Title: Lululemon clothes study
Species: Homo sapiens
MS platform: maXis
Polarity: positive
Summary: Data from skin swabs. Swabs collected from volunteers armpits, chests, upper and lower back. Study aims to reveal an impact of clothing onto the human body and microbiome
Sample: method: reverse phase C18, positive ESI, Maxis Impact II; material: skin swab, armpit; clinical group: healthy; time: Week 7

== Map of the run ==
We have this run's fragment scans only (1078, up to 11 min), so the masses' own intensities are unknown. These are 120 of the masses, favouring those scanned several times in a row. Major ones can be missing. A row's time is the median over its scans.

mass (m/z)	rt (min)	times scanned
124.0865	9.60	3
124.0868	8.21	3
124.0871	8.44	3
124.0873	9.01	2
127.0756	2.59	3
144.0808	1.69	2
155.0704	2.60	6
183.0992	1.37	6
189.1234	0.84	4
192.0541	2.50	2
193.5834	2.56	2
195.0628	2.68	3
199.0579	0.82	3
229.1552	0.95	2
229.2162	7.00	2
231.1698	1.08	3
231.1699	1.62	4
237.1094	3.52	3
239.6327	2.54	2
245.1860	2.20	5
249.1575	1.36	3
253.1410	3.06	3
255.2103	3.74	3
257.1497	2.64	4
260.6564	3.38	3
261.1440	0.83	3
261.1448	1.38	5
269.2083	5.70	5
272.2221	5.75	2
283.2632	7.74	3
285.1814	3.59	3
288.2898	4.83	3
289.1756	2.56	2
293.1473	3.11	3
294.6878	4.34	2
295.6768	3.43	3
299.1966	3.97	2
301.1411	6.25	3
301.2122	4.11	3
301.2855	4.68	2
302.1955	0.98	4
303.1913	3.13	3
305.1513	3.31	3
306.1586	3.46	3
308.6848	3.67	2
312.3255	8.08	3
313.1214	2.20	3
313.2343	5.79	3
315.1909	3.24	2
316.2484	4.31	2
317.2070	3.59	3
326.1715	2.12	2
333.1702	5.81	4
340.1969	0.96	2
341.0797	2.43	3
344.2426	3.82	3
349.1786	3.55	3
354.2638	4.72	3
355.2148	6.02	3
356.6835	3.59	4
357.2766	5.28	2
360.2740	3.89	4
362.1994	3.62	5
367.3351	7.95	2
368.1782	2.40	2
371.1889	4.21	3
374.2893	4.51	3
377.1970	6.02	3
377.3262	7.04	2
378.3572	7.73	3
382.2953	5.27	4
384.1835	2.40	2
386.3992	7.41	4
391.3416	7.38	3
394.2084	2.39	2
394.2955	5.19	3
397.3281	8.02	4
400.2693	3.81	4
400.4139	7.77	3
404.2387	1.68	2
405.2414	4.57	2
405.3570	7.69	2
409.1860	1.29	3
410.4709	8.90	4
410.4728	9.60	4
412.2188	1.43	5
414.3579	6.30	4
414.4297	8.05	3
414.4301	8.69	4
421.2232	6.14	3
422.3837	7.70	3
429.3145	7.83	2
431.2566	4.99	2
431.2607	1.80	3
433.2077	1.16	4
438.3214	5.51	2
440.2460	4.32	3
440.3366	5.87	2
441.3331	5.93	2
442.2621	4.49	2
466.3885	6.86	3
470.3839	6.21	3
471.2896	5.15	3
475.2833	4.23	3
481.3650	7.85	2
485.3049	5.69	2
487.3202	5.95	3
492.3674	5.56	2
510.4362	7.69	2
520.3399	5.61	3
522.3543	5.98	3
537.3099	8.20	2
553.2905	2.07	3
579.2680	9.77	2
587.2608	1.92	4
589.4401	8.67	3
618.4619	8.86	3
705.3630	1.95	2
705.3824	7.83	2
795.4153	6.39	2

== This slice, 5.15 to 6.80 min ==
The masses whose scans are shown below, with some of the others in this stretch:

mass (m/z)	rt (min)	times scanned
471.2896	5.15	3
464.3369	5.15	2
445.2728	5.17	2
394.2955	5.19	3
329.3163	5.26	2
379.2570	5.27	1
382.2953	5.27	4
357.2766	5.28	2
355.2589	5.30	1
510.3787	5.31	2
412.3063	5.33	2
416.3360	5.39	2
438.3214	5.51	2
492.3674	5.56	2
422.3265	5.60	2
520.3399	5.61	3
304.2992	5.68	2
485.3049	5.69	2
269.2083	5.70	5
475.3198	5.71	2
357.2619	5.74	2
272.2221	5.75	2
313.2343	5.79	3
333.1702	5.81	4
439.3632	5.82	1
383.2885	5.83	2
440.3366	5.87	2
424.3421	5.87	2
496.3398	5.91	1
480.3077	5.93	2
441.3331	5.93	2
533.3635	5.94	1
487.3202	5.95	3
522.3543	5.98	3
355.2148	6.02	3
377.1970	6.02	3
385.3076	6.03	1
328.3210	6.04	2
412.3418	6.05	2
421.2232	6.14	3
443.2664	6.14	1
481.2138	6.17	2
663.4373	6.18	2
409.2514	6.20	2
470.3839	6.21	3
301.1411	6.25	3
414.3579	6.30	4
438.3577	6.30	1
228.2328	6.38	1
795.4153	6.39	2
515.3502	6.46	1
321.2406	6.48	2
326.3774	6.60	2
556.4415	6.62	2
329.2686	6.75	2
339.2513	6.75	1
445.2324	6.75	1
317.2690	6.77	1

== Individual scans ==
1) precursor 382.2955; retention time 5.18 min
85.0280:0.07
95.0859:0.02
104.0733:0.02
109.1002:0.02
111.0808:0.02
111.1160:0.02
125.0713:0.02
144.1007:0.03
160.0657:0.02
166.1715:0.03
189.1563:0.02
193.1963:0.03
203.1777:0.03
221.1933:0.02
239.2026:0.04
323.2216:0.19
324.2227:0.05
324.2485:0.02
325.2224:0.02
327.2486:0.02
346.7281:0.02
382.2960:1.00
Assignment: Best ion formula, uncertain: C22H40NO4+. Likely class: Fatty Acyls.
Peak assignments: 323.2216: C19H31O4+ (C3H9N lost); 239.2026: C15H27O2+; 203.1777: C15H23+; 193.1963: C14H25+; 144.1007: C7H14NO2+; 111.1160: C8H15+; 111.0808: C7H11O+; 109.1002: C8H13+; 95.0859: C7H11+; 85.0280: C4H5O2+

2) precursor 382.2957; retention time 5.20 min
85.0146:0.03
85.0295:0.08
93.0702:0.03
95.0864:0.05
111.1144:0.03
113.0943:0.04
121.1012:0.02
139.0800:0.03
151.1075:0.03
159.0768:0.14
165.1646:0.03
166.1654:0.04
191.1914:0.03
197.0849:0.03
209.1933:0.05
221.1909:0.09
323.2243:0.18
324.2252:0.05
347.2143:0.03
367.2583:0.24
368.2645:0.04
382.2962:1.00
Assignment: Best ion formula, uncertain: C22H40NO4+.

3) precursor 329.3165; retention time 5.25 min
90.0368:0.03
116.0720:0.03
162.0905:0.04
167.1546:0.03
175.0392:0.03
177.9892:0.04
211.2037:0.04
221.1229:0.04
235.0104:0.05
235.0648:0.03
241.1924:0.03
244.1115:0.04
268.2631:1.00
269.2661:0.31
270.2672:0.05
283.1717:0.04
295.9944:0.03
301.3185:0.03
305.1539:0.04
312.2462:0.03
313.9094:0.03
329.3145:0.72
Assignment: C19H41N2O2+; most likely C19H40N2O2 as [M+H]+. No structure assigned. A better scan would help confirm this.
Structure candidates for C19H40N2O2 [M+H]+, most likely first: 33% N,N-dimethyl-3-(tetradecanoylamino)propan-1-amine oxide, CCCCCCCCCCCCCC(=O)NCCC[N+](C)(C)[O-]; 3% 6-(2-hydroxyethylamino)-N-undecylhexanamide, CCCCCCCCCCCNC(=O)CCCCCNCCO; 64% none of these
Peak assignments: 329.3145: C19H41N2O2+ precursor; 268.2631: C17H34NO+ (C2H7NO lost); 211.2037: C14H27O+

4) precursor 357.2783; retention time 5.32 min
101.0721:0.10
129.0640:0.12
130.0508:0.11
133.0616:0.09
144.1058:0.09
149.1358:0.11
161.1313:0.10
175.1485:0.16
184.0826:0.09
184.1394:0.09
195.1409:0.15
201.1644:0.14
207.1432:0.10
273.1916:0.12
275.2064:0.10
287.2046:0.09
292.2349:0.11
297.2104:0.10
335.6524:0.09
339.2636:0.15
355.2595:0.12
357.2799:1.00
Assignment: Best ion formula, uncertain: C24H37O2+.

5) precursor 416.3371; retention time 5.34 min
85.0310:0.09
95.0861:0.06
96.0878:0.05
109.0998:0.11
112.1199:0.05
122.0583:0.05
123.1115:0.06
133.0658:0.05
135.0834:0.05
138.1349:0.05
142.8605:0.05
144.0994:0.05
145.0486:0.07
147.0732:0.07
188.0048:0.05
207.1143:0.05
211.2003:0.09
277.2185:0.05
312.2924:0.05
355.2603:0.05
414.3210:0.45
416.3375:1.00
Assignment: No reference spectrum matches. Formula candidates: C23H46NO5+ 0.27.

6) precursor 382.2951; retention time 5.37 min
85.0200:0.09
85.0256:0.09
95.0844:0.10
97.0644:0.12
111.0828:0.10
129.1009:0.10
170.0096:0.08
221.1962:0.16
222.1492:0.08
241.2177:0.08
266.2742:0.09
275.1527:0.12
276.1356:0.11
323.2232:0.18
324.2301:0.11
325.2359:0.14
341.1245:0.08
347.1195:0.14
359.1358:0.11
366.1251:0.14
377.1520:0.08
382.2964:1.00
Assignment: Best ion formula, uncertain: C22H40NO4+.

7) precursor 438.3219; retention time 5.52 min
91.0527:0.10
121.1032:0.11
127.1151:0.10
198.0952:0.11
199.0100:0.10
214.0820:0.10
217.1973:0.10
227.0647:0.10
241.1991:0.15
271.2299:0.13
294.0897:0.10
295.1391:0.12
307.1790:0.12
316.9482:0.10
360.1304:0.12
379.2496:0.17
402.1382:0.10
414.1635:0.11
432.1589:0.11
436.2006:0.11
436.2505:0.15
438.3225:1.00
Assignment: Best ion formula, uncertain: C25H44NO5+. A better scan would help confirm this.

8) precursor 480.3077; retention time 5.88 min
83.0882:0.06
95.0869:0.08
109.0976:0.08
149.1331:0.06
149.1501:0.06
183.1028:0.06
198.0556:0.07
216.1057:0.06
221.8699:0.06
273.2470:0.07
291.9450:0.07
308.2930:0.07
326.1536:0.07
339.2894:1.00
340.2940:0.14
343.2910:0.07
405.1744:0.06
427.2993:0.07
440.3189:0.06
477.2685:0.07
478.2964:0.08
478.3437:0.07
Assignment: Ion formula C23H47NO7P+; adduct and structure open. Likely class: Glycerophospholipids.
Peak assignments: 339.2894: C21H39O3+; 308.2930: C20H38NO+; 183.1028: C10H15O3+; 149.1331: C11H17+; 95.0869: C7H11+

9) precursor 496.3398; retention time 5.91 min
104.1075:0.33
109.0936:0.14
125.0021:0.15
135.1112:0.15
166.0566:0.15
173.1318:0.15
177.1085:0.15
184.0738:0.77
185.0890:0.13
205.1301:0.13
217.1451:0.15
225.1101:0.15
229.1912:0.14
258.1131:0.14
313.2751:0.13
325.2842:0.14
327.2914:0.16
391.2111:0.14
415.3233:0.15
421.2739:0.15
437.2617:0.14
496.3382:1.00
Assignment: Ion formula C24H51NO7P+; adduct and structure open. Likely class: Glycerophospholipids.
Peak assignments: 496.3382: C24H51NO7P+ precursor; 437.2617: C21H42O7P+ (C3H9N lost); 421.2739: C21H42O6P+ (C3H9NO lost); 327.2914: C20H39O3+; 313.2751: C19H37O3+; 225.1101: C12H17O4+; 217.1451: C11H21O4+; 173.1318: C13H17+; 104.1075: C5H14NO+

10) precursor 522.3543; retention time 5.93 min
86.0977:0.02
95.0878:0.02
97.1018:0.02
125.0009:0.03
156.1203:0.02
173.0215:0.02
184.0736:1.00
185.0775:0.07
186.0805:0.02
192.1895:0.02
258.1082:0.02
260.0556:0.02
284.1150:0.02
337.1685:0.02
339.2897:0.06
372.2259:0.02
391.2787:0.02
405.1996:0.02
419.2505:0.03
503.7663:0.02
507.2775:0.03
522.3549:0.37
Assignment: Ion formula C26H53NO7P+; adduct and structure open. Likely class: Glycerophospholipids.
Peak assignments: 522.3549: C26H53NO7P+ precursor; 339.2897: C21H39O3+

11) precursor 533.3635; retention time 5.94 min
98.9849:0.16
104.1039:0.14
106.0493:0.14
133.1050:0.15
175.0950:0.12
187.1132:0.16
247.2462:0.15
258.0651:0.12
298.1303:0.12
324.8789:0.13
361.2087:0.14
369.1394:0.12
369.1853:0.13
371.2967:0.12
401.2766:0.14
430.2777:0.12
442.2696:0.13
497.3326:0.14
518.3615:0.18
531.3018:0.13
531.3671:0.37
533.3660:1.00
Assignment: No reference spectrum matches. Formula: undetermined. Small ions: 106.0493 C3H8NO3+.

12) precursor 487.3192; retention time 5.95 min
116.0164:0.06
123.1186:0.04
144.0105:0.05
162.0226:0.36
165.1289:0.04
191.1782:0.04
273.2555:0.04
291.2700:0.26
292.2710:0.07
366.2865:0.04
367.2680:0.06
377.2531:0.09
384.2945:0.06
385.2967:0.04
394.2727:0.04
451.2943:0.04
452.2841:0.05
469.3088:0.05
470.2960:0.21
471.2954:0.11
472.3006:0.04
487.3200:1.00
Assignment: C28H41F2N4O+ fits the precursor's mass; [M+H]+ of C28H40F2N4O. Structure not assigned.
Peak assignments: 487.3200: C28H41F2N4O+ precursor; 471.2954: C27H37F2N4O+ (CH4 lost); 470.2960: C28H38F2N3O+ (NH3 lost); 469.3088: C28H39F2N4+ (H2O lost); 452.2841: C28H36F2N3+ (H2O + NH3 lost); 385.2967: C23H37N4O+; 377.2531: C21H31F2N4+; 367.2680: C20H33F2N4+; 366.2865: C24H36N3+; 291.2700: C20H35O+; 273.2555: C20H33+; 191.1782: C14H23+; 165.1289: C11H17O+; 123.1186: C9H15+

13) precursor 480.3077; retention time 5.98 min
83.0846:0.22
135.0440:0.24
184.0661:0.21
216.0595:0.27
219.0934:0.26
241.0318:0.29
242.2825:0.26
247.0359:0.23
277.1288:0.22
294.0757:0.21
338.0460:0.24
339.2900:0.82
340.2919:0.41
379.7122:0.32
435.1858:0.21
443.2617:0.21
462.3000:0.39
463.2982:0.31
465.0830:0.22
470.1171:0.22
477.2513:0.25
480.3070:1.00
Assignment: [M+H]+ of LPE 18:1, C23H46NO7P (rule-based lipid annotation). The chain is known only by its carbons and double bonds.
Peak assignments: 480.3070: C23H47NO7P+ precursor; 462.3000: C23H45NO6P+ (H2O lost); 339.2900: C21H39O3+; 247.0359: C9H12O6P+; 242.2825: C16H36N+; 135.0440: C8H7O2+; 83.0846: C6H11+

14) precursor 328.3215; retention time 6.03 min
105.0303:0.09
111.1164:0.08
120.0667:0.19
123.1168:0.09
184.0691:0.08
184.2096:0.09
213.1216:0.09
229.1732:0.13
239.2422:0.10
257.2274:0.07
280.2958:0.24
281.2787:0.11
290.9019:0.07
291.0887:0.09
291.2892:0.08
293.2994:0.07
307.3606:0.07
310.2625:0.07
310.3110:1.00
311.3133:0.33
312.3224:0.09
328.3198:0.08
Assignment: Ion formula C20H42NO2+; adduct and structure open.
Peak assignments: 328.3198: C20H42NO2+ precursor; 310.3110: C20H40NO+ (H2O lost); 123.1168: C9H15+; 111.1164: C8H15+

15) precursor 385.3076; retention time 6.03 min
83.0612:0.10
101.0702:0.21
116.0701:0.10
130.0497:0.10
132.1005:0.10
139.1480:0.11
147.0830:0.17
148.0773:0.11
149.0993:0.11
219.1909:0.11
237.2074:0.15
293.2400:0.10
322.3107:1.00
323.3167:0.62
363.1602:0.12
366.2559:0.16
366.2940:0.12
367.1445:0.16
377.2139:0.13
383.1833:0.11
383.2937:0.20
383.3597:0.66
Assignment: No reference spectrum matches. Formula: undetermined. Small ions: 139.1480 C10H19+, 116.0701 C5H10NO2+, 101.0702 C4H9N2O+, 83.0612 C4H7N2+.

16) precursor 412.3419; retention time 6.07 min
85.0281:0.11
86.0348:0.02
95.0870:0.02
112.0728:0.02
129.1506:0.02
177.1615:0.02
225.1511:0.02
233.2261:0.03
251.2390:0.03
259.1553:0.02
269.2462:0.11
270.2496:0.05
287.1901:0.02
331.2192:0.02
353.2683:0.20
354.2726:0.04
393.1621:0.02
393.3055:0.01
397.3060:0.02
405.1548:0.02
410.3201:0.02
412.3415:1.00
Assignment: Ion formula C24H46NO4+; adduct and structure open. Likely class: Fatty Acyls.
Peak assignments: 412.3415: C24H46NO4+ precursor; 353.2683: C21H37O4+ (C3H9N lost); 269.2462: C17H33O2+; 251.2390: C17H31O+; 233.2261: C17H29+; 95.0870: C7H11+; 85.0281: C4H5O2+

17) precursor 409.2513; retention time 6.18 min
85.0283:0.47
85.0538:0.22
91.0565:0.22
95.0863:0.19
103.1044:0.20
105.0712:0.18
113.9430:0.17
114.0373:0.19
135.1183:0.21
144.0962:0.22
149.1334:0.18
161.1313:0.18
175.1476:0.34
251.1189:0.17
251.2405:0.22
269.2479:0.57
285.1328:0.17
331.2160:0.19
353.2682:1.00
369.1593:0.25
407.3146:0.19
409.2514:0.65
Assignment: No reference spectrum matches. Formula: undetermined. Small ions: 149.1334 C11H17+, 135.1183 C10H15+, 95.0863 C7H11+.

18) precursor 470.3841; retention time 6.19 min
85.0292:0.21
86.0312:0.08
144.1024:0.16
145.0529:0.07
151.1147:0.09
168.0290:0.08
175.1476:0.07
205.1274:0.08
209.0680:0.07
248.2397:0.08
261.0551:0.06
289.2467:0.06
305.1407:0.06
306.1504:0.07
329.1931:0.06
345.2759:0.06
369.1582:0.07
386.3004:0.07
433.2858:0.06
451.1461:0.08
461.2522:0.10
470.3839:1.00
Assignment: Fragments are those of a acylcarnitine. Mass fits CAR 20:1;O, C27H51NO5, as [M+H]+. The places of the oxygens and of any double bond are not determined.
Peak assignments: 470.3839: C27H52NO5+ precursor; 248.2397: C17H30N+; 175.1476: C13H19+; 144.1024: C7H14NO2+; 85.0292: C4H5O2+

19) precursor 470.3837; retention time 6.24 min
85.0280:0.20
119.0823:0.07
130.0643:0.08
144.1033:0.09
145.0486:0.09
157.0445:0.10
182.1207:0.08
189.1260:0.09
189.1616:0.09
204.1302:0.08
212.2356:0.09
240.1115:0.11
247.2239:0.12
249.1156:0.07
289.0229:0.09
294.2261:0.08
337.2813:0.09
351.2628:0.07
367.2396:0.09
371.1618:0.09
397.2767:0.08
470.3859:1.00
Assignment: Fragments are those of a acylcarnitine. Mass fits CAR 20:1;O, C27H51NO5, as [M+H]+.
Peak assignments: 470.3859: C27H52NO5+ precursor; 294.2261: C14H32NO5+; 212.2356: C14H30N+; 189.1260: C13H17O+; 145.0486: C6H9O4+; 144.1033: C7H14NO2+; 130.0643: C9H8N+; 85.0280: C4H5O2+

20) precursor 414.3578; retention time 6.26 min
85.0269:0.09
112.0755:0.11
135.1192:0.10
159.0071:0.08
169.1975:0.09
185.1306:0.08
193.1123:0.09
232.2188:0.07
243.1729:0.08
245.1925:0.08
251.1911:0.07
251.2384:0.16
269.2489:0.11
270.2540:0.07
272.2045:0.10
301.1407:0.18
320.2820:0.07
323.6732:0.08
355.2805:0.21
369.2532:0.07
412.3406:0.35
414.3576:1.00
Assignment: Best ion formula, uncertain: C24H48NO4+.

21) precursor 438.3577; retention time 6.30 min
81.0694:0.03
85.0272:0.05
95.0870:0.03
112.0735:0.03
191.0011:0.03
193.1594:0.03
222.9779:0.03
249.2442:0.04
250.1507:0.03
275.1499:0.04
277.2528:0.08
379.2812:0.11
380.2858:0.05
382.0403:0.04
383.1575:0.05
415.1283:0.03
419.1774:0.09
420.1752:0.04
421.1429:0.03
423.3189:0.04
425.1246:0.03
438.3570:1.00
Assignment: Lipid: CAR 19:2 (C26H47NO4, [M+H]+). Double-bond position and branching are not determined.
Peak assignments: 438.3570: C26H48NO4+ precursor; 379.2812: C23H39O4+ (C3H9N lost); 277.2528: C19H33O+; 193.1594: C13H21O+; 95.0870: C7H11+; 85.0272: C4H5O2+; 81.0694: C6H9+

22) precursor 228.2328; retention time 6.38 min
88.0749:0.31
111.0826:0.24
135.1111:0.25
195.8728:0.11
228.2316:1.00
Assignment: Best ion formula, uncertain: C14H30NO+.

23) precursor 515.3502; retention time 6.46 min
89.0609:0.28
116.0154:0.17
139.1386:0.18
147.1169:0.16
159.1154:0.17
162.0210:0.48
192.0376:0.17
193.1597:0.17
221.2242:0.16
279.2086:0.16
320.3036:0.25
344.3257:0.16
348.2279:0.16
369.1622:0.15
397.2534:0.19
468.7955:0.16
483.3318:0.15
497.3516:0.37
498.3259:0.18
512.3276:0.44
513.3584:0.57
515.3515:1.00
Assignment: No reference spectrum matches. Formula: undetermined. Precursor loses NH3 to 498.3259. Small ions: 89.0609 C4H9O2+.

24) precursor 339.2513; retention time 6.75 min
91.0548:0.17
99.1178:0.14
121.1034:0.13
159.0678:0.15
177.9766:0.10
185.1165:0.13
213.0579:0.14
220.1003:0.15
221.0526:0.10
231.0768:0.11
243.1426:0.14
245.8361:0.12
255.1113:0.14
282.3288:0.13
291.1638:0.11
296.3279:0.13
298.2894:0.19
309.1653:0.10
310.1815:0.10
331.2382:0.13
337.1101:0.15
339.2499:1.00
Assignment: Best ion formula, uncertain: C18H36NaO4+. Another ion of the same compound would help confirm this. Much of the strong signal is not assigned to this ion.

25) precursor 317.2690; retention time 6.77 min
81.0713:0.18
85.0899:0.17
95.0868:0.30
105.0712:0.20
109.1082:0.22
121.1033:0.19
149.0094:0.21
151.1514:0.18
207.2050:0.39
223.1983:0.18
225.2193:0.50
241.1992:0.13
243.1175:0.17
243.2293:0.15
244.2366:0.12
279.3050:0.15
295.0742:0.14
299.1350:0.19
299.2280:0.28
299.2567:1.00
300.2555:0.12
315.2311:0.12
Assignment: Tentatively the lipid MG 15:0 (C18H36O4, [M+H]+). Much of the strong signal is not assigned to this ion.

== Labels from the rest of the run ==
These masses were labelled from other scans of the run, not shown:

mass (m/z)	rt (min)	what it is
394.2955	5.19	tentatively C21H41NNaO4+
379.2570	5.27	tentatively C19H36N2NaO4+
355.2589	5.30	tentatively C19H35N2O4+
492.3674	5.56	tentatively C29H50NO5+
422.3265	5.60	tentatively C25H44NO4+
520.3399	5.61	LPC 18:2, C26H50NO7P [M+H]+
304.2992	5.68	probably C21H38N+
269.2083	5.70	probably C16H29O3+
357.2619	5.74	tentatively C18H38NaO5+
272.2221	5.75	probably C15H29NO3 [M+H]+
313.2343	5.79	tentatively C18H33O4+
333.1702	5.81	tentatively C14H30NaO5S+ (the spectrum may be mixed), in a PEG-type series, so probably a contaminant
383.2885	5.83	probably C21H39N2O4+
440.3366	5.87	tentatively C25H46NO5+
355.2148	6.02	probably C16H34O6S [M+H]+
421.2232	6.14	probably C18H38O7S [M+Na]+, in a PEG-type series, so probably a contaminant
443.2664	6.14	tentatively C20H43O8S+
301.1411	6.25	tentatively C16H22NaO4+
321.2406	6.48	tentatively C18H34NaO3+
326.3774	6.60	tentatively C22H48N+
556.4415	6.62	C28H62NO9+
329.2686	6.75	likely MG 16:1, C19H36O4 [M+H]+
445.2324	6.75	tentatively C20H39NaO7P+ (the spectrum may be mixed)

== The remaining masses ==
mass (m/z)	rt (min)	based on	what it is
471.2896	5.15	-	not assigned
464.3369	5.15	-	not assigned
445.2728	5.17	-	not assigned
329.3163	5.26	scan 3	probably C19H40N2O2 [M+H]+
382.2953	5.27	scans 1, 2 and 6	tentatively C22H40NO4+
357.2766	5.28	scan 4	tentatively C24H37O2+
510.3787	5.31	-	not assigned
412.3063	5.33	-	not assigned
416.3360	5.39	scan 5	not assigned
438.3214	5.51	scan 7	tentatively C25H44NO5+
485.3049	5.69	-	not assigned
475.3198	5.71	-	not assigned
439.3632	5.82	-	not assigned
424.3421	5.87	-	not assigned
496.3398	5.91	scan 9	C24H51NO7P+
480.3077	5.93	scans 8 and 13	LPE 18:1, C23H46NO7P [M+H]+
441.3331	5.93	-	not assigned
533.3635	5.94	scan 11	not assigned
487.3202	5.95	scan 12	probably C28H40F2N4O [M+H]+
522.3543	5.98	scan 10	C26H53NO7P+
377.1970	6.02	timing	probably [M+Na]+ of the molecule that gives 355.2148 (C16H34O6S)
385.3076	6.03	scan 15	not assigned
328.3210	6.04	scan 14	C20H42NO2+
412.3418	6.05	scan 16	C24H46NO4+
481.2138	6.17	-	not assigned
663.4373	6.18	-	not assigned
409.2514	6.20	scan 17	not assigned
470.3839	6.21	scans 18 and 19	CAR 20:1;O, C27H51NO5 [M+H]+
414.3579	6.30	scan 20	tentatively C24H48NO4+
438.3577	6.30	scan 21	CAR 19:2, C26H47NO4 [M+H]+
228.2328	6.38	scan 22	tentatively C14H30NO+
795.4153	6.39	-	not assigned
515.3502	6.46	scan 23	not assigned
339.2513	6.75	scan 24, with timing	probably [M+Na]+ of the molecule that gives 317.2690 (tentatively MG 15:0)
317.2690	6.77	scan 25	tentatively MG 15:0, C18H36O4 [M+H]+ (the spectrum may be mixed)

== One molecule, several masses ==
- At 6.02 min, 2 masses probably come from one molecule, C16H34O6S: 355.2148 [M+H]+ and 377.1970 [M+Na]+.
- At 6.77 min, 2 masses probably come from one molecule, tentatively MG 15:0 (C18H36O4): 317.2690 [M+H]+ and 339.2513 [M+Na]+.